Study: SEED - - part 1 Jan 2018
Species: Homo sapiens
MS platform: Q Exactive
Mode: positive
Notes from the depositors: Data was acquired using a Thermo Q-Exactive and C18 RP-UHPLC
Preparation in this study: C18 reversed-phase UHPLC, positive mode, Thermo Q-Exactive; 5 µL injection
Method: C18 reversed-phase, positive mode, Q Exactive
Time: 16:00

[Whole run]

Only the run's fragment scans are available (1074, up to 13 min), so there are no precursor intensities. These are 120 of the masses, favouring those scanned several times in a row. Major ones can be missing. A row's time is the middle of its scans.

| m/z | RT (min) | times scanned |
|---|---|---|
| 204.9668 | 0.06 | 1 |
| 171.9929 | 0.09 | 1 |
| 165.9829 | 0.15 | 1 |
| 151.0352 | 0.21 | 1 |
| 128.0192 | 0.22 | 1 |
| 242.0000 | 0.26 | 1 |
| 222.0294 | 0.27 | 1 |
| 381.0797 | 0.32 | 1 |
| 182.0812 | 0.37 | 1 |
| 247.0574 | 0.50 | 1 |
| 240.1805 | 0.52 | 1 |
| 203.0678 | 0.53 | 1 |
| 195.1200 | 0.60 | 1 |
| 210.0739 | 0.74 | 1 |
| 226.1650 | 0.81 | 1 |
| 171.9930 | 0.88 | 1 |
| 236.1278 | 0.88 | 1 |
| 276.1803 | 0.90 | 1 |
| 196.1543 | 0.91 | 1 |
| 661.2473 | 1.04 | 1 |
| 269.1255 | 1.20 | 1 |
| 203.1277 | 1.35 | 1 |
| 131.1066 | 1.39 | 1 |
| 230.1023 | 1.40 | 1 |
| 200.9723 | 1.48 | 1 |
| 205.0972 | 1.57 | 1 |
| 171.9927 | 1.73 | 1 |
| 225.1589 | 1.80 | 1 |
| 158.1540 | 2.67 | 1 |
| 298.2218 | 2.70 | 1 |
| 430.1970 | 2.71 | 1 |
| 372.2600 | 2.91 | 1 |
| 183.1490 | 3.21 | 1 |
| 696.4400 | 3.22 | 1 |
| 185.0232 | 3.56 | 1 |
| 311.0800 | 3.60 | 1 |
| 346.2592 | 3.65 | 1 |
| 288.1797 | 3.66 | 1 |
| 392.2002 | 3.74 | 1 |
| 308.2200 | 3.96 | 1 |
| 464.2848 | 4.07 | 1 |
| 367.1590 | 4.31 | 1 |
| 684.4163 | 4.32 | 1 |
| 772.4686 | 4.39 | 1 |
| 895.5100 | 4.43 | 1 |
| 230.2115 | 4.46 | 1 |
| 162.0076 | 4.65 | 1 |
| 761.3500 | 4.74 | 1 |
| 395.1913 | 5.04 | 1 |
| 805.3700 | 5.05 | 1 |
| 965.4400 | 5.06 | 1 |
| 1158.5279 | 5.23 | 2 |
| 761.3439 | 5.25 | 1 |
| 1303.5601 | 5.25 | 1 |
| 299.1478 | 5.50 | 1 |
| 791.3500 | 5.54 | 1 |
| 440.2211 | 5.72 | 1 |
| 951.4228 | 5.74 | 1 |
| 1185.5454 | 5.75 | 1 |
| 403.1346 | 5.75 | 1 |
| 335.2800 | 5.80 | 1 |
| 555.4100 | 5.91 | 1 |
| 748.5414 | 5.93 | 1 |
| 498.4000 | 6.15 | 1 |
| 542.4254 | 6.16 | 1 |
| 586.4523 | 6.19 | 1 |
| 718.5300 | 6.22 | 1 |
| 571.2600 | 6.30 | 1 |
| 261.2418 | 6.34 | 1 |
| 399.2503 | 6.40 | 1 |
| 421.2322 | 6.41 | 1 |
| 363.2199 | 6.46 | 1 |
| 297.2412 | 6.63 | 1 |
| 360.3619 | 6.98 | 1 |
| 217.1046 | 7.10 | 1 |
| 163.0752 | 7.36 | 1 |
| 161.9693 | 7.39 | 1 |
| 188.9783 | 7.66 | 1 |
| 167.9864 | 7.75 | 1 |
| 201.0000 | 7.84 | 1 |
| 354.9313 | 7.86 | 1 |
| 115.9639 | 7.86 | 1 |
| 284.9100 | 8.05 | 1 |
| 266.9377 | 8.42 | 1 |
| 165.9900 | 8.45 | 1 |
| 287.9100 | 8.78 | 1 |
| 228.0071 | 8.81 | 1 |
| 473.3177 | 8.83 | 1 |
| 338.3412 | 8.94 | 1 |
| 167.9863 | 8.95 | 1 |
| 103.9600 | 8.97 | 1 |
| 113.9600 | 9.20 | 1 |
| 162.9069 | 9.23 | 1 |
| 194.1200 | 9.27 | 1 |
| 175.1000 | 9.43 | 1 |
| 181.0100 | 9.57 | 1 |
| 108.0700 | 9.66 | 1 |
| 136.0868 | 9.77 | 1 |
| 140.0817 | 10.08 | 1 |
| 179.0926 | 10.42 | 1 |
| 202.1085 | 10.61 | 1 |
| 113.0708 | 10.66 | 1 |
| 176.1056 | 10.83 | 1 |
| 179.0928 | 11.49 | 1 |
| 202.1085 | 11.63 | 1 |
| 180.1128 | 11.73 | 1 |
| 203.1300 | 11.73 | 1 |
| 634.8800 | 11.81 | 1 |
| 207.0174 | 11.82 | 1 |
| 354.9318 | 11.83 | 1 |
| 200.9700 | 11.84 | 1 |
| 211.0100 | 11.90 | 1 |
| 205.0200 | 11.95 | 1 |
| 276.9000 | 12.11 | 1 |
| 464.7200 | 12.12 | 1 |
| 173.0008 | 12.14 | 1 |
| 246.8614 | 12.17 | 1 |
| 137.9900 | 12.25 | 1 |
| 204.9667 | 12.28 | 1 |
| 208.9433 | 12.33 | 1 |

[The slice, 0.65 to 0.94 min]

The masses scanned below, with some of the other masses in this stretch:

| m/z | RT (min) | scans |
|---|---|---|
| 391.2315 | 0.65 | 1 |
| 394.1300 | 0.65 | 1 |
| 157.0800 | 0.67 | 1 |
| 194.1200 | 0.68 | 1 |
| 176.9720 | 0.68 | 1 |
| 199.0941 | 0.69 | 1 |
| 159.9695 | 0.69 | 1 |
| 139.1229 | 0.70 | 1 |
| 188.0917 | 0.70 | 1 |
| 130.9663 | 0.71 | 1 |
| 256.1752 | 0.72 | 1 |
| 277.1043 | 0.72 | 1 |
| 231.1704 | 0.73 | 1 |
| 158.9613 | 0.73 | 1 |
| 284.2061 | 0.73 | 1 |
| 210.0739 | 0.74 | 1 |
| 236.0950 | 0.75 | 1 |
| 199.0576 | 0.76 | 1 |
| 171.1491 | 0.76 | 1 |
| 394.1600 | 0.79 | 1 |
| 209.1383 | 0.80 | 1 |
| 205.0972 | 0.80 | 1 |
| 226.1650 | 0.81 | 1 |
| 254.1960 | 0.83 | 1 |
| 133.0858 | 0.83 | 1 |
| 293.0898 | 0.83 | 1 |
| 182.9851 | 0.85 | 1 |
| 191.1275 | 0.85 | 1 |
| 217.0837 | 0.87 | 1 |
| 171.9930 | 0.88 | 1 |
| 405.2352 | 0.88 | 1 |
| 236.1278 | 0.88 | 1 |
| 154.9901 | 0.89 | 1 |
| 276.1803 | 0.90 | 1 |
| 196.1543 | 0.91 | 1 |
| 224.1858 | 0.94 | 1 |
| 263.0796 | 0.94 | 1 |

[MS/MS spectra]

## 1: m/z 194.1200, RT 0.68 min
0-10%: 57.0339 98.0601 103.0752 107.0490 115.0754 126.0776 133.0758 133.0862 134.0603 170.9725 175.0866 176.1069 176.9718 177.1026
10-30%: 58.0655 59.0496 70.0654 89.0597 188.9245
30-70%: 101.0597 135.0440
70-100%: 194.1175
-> Low-mass fragments fit 103.0752 C5H11O2+, 89.0597 C4H9O2+, 59.0496 C3H7O+, 58.0655 C3H8N+. Possible markers: 89.0597 (polyethylene glycol unit). No confident formula. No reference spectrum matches.

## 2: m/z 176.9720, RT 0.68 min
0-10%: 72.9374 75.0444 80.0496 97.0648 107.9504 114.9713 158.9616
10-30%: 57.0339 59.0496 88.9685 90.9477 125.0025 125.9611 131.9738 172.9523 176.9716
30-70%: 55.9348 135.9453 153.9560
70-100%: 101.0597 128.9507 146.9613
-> Likely inorganic or metal-containing ion.

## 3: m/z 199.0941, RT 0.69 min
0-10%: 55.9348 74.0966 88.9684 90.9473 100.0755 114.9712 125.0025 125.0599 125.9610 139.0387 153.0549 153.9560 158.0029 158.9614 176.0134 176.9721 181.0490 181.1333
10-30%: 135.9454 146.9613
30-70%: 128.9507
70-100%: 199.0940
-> Low-mass fragments fit 153.0549 C8H9O3+, 139.0387 C7H7O3+. No confident formula. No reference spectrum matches.

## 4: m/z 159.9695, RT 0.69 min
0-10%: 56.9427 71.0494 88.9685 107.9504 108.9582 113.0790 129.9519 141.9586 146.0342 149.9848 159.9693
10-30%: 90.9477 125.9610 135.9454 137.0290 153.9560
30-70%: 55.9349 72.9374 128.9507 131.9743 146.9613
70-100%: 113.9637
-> Likely inorganic or metal-containing ion.

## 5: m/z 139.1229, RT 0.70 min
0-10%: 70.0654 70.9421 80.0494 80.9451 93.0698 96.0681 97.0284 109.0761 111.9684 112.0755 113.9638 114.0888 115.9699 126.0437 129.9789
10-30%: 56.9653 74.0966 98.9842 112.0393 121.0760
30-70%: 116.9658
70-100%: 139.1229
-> The ion is C8H15N2+. A better scan would help confirm this.

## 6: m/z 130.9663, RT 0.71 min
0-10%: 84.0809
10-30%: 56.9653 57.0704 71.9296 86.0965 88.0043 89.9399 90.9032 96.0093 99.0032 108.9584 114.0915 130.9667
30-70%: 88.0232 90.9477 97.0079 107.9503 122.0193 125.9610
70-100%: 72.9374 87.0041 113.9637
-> Probably not a sample metabolite as such: iron adduct ion, FeC2H5NO2+.

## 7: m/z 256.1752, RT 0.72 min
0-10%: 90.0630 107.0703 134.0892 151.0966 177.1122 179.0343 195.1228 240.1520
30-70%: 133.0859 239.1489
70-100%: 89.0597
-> [M+NH4]+ of C10H22O6; probably pentaethylene glycol, OCCOCCOCCOCCOCCO or a near isomer. Likely class: Organooxygen compounds.
Annotated peaks:
239.1489 = C10H23O6+
177.1122 = C8H17O4+
151.0966 = C6H15O4+
133.0859 = C6H13O3+
89.0597 = C4H9O2+
Chance of each structure for C10H22O6 [M+NH4]+:
46% pentaethylene glycol, OCCOCCOCCOCCOCCO
54% not listed

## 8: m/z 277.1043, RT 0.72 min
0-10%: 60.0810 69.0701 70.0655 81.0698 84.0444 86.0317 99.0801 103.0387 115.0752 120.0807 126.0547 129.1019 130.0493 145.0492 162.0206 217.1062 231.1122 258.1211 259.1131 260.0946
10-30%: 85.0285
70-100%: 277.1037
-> Elutes with scan 7, and the two masses fit one molecule, C10H22O6, as [M+NH4]+ there and [M+K]+ here. [M+K]+ of C10H22O6, probably pentaethylene glycol, OCCOCCOCCOCCOCCO. Another ion of the same compound would help confirm this.
Annotated peaks:
277.1037 = C10H22KO6+ precursor
145.0492 = C6H9O4+
115.0752 = C6H11O2+
99.0801 = C6H11O+
85.0285 = C4H5O2+
81.0698 = C6H9+
69.0701 = C5H9+

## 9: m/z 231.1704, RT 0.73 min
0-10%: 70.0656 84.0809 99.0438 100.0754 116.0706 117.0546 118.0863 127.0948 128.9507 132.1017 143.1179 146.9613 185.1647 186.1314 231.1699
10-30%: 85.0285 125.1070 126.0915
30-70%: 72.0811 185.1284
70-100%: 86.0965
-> Tentatively ValylIsoleucine, CCC(C)C(NC(=O)C(N)C(C)C)C(=O)O or a related isomer (C11H22N2O3, [M+H]+). Likely class: Carboxylic acids and derivatives.
Annotated peaks:
231.1699 = C11H23N2O3+ precursor
185.1647 = C10H21N2O+
185.1284 = C9H17N2O2+
126.0915 = C7H12NO+
125.1070 = C7H13N2+
116.0706 = C5H10NO2+
86.0965 = C5H12N+
85.0285 = C4H5O2+
84.0809 = C5H10N+
72.0811 = C4H10N+

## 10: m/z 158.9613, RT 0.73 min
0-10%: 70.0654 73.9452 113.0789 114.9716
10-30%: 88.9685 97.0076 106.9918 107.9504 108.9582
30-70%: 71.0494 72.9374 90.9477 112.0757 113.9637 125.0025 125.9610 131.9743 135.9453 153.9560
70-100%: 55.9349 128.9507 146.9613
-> Likely salt cluster ion.

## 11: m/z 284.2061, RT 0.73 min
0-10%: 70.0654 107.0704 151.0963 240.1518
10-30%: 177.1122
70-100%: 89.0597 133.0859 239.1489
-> [M+NH4]+ of C12H26O6; best candidate, uncertain: 3,6,9,12,15-Pentaoxaheptadecan-1-ol, CCOCCOCCOCCOCCOCCO. Likely class: Organooxygen compounds.
Annotated peaks:
239.1489 = C10H23O6+
151.0963 = C6H15O4+
133.0859 = C6H13O3+
89.0597 = C4H9O2+
Chance of each structure for C12H26O6 [M+NH4]+:
55% 3,6,9,12,15-Pentaoxaheptadecan-1-ol, CCOCCOCCOCCOCCOCCO
45% not listed

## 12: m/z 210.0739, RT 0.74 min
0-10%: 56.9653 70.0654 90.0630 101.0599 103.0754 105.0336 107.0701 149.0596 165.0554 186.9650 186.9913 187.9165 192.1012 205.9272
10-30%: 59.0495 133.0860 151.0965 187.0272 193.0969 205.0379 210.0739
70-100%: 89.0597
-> Ion C8H13NNaO4+, likely [M+Na]+ of C8H13NO4; structure open. Likely class: Carboxylic acids and derivatives. Another ion of the same compound would help confirm this.
Annotated peaks:
210.0739 = C8H13NNaO4+ precursor
133.0860 = C6H13O3+
107.0701 = C4H11O3+
89.0597 = C4H9O2+
59.0495 = C3H7O+

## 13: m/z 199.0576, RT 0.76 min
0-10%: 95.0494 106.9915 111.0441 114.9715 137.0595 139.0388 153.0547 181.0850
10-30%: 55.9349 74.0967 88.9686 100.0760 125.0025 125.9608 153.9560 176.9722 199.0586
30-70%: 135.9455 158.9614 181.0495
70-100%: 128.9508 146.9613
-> No confident formula. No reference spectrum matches.

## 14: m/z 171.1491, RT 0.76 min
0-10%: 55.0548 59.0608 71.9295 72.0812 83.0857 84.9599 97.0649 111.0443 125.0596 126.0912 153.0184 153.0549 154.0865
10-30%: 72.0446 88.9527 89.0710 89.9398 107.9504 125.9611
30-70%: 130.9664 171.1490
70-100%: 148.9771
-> Best ion formula, uncertain: C9H19N2O+. Much of the strong signal is not assigned to this ion.

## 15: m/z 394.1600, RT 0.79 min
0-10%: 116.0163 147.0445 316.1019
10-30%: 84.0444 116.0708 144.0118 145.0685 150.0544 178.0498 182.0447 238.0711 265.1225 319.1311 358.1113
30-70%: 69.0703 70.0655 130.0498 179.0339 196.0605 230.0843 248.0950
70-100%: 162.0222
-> Low-mass fragments fit 130.0498 C5H8NO3+, 116.0708 C5H10NO2+, 84.0444 C4H6NO+, 70.0655 C4H8N+, 69.0703 C5H9+. Possible markers: 70.0655 (proline immonium). No confident formula. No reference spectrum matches.

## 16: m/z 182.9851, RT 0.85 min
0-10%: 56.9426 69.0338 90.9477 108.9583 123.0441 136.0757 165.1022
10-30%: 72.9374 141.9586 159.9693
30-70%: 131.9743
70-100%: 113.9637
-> Likely inorganic or metal-containing ion.

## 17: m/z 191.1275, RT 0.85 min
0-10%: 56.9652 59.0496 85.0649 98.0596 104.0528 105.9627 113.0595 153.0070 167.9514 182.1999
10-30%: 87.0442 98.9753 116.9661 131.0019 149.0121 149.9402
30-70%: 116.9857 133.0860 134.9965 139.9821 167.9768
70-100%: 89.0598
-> Ion C9H19O4+, likely [M+H]+ of C9H18O4; structure open. Much of the strong signal is not assigned to this ion.

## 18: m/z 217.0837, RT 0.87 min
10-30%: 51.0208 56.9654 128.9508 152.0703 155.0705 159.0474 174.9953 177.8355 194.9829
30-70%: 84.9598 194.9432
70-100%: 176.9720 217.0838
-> Best ion formula, uncertain: C8H18KO4+. Another ion of the same compound would help confirm this.

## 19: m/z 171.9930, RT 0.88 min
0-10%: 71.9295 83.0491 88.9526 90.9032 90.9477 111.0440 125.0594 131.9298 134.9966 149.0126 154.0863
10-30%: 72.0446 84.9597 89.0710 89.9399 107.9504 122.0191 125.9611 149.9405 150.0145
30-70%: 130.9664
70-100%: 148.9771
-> Likely inorganic or metal-containing ion.

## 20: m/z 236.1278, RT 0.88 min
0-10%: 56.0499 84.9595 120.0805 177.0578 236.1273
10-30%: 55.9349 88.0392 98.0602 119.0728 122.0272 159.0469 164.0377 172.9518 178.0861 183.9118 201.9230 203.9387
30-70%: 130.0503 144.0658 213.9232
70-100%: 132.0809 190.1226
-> [M+H]+ of C13H17NO3; best candidate, uncertain: 2-(3-oxobutylamino)-3-phenylpropanoic acid, CC(=O)CCNC(Cc1ccccc1)C(=O)O. Likely class: Carboxylic acids and derivatives.
Annotated peaks:
236.1273 = C13H18NO3+ precursor
190.1226 = C12H16NO+
178.0861 = C10H12NO2+
144.0658 = C6H10NO3+
132.0809 = C9H10N+
130.0503 = C5H8NO3+
120.0805 = C8H10N+
119.0728 = C8H9N+•
98.0602 = C5H8NO+
88.0392 = C3H6NO2+
56.0499 = C3H6N+
Chance of each structure for C13H17NO3 [M+H]+:
58% 2-(3-oxobutylamino)-3-phenylpropanoic acid, CC(=O)CCNC(Cc1ccccc1)C(=O)O
42% not listed

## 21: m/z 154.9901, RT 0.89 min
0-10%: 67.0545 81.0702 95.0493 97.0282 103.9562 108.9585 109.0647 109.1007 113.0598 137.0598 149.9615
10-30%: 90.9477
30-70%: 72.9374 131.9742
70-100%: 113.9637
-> Likely inorganic or metal-containing ion.

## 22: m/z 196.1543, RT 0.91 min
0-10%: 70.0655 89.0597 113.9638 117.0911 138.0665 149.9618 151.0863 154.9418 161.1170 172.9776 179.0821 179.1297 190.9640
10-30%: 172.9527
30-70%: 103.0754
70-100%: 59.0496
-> [M+NH4]+ of C8H18O4; probably 2-(2-(2-ethoxyethoxy)ethoxy)ethanol, COCCOCCOCCOC or a near isomer. Likely class: Organooxygen compounds.
Annotated peaks:
103.0754 = C5H11O2+
89.0597 = C4H9O2+
59.0496 = C3H7O+
Chance of each structure for C8H18O4 [M+NH4]+:
49% 2-(2-(2-ethoxyethoxy)ethoxy)ethanol, COCCOCCOCCOC
4% 1-[2-(2-methoxyethoxy)ethoxy]propan-2-ol, COCCOCCOCC(C)O
47% not listed

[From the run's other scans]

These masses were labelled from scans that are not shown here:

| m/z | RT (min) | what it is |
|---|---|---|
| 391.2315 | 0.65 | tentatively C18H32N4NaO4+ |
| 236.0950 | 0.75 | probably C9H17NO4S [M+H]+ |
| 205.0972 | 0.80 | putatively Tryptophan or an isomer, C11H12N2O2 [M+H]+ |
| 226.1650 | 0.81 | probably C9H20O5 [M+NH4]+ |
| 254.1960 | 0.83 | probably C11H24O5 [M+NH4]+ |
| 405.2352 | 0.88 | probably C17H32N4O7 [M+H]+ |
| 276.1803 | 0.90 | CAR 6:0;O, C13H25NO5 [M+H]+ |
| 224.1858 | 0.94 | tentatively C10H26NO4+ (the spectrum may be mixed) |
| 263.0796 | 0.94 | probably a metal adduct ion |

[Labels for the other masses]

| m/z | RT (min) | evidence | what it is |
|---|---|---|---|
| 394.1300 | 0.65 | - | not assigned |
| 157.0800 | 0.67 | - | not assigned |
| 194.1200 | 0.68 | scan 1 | not assigned |
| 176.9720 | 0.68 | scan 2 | probably an inorganic or metal-containing ion |
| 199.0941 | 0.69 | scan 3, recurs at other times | not assigned (perhaps background, or a peak's tail) |
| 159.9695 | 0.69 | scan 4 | probably an inorganic or metal-containing ion |
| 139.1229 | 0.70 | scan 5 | probably C8H15N2+ |
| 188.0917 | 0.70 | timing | probably [M+H]+ of the molecule that gives 210.0739 (C8H13NO4) |
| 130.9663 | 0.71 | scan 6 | probably an iron adduct ion |
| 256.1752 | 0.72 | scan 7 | likely pentaethylene glycol or an isomer, C10H22O6 [M+NH4]+, usually a lab contaminant |
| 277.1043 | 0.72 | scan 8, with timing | probably [M+K]+ of the molecule that gives 256.1752 (likely pentaethylene glycol or an isomer), usually a lab contaminant |
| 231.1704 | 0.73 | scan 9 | tentatively ValylIsoleucine or an isomer, C11H22N2O3 [M+H]+ |
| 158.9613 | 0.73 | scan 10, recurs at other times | probably a salt cluster ion (perhaps background, or a peak's tail) |
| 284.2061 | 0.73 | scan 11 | tentatively 3,6,9,12,15-Pentaoxaheptadecan-1-ol, C12H26O6 [M+NH4]+, usually a lab contaminant |
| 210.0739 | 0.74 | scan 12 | probably C8H13NO4 [M+Na]+ |
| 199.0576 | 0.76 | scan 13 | not assigned |
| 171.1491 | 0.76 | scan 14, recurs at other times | tentatively C9H19N2O+ (the spectrum may be mixed) (perhaps background, or a peak's tail) |
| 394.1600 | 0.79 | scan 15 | not assigned |
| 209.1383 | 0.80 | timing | probably [M+H]+ of the molecule that gives 226.1650 (C9H20O5) |
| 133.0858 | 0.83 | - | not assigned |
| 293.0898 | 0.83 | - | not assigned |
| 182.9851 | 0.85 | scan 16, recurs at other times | probably an inorganic or metal-containing ion (perhaps background, or a peak's tail) |
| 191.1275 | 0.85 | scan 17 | probably C9H18O4 [M+H]+ (the spectrum may be mixed) |
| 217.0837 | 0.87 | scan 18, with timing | probably [M+K]+ of the molecule that gives 196.1543 (likely 2-(2-(2-ethoxyethoxy)ethoxy)ethanol or an isomer), usually a lab contaminant |
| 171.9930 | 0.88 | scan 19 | probably an inorganic or metal-containing ion |
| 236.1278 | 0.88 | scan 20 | tentatively 2-(3-oxobutylamino)-3-phenylpropanoic acid, C13H17NO3 [M+H]+ |
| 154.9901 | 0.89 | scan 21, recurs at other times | probably an inorganic or metal-containing ion (perhaps background, or a peak's tail) |
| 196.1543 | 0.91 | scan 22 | likely 2-(2-(2-ethoxyethoxy)ethoxy)ethanol or an isomer, C8H18O4 [M+NH4]+, usually a lab contaminant |

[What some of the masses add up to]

- At 0.72 min, 2 masses probably come from one molecule, likely pentaethylene glycol or an isomer (C10H22O6), usually a lab contaminant: 256.1752 [M+NH4]+ and 277.1043 [M+K]+.
- At 0.74 min, 2 masses probably come from one molecule, C8H13NO4: 210.0739 [M+Na]+ and 188.0917 [M+H]+.
- At 0.81 min, 2 masses probably come from one molecule, C9H20O5: 226.1650 [M+NH4]+ and 209.1383 [M+H]+.
- At 0.91 min, 2 masses probably come from one molecule, likely 2-(2-(2-ethoxyethoxy)ethoxy)ethanol or an isomer (C8H18O4), usually a lab contaminant: 196.1543 [M+NH4]+ and 217.0837 [M+K]+.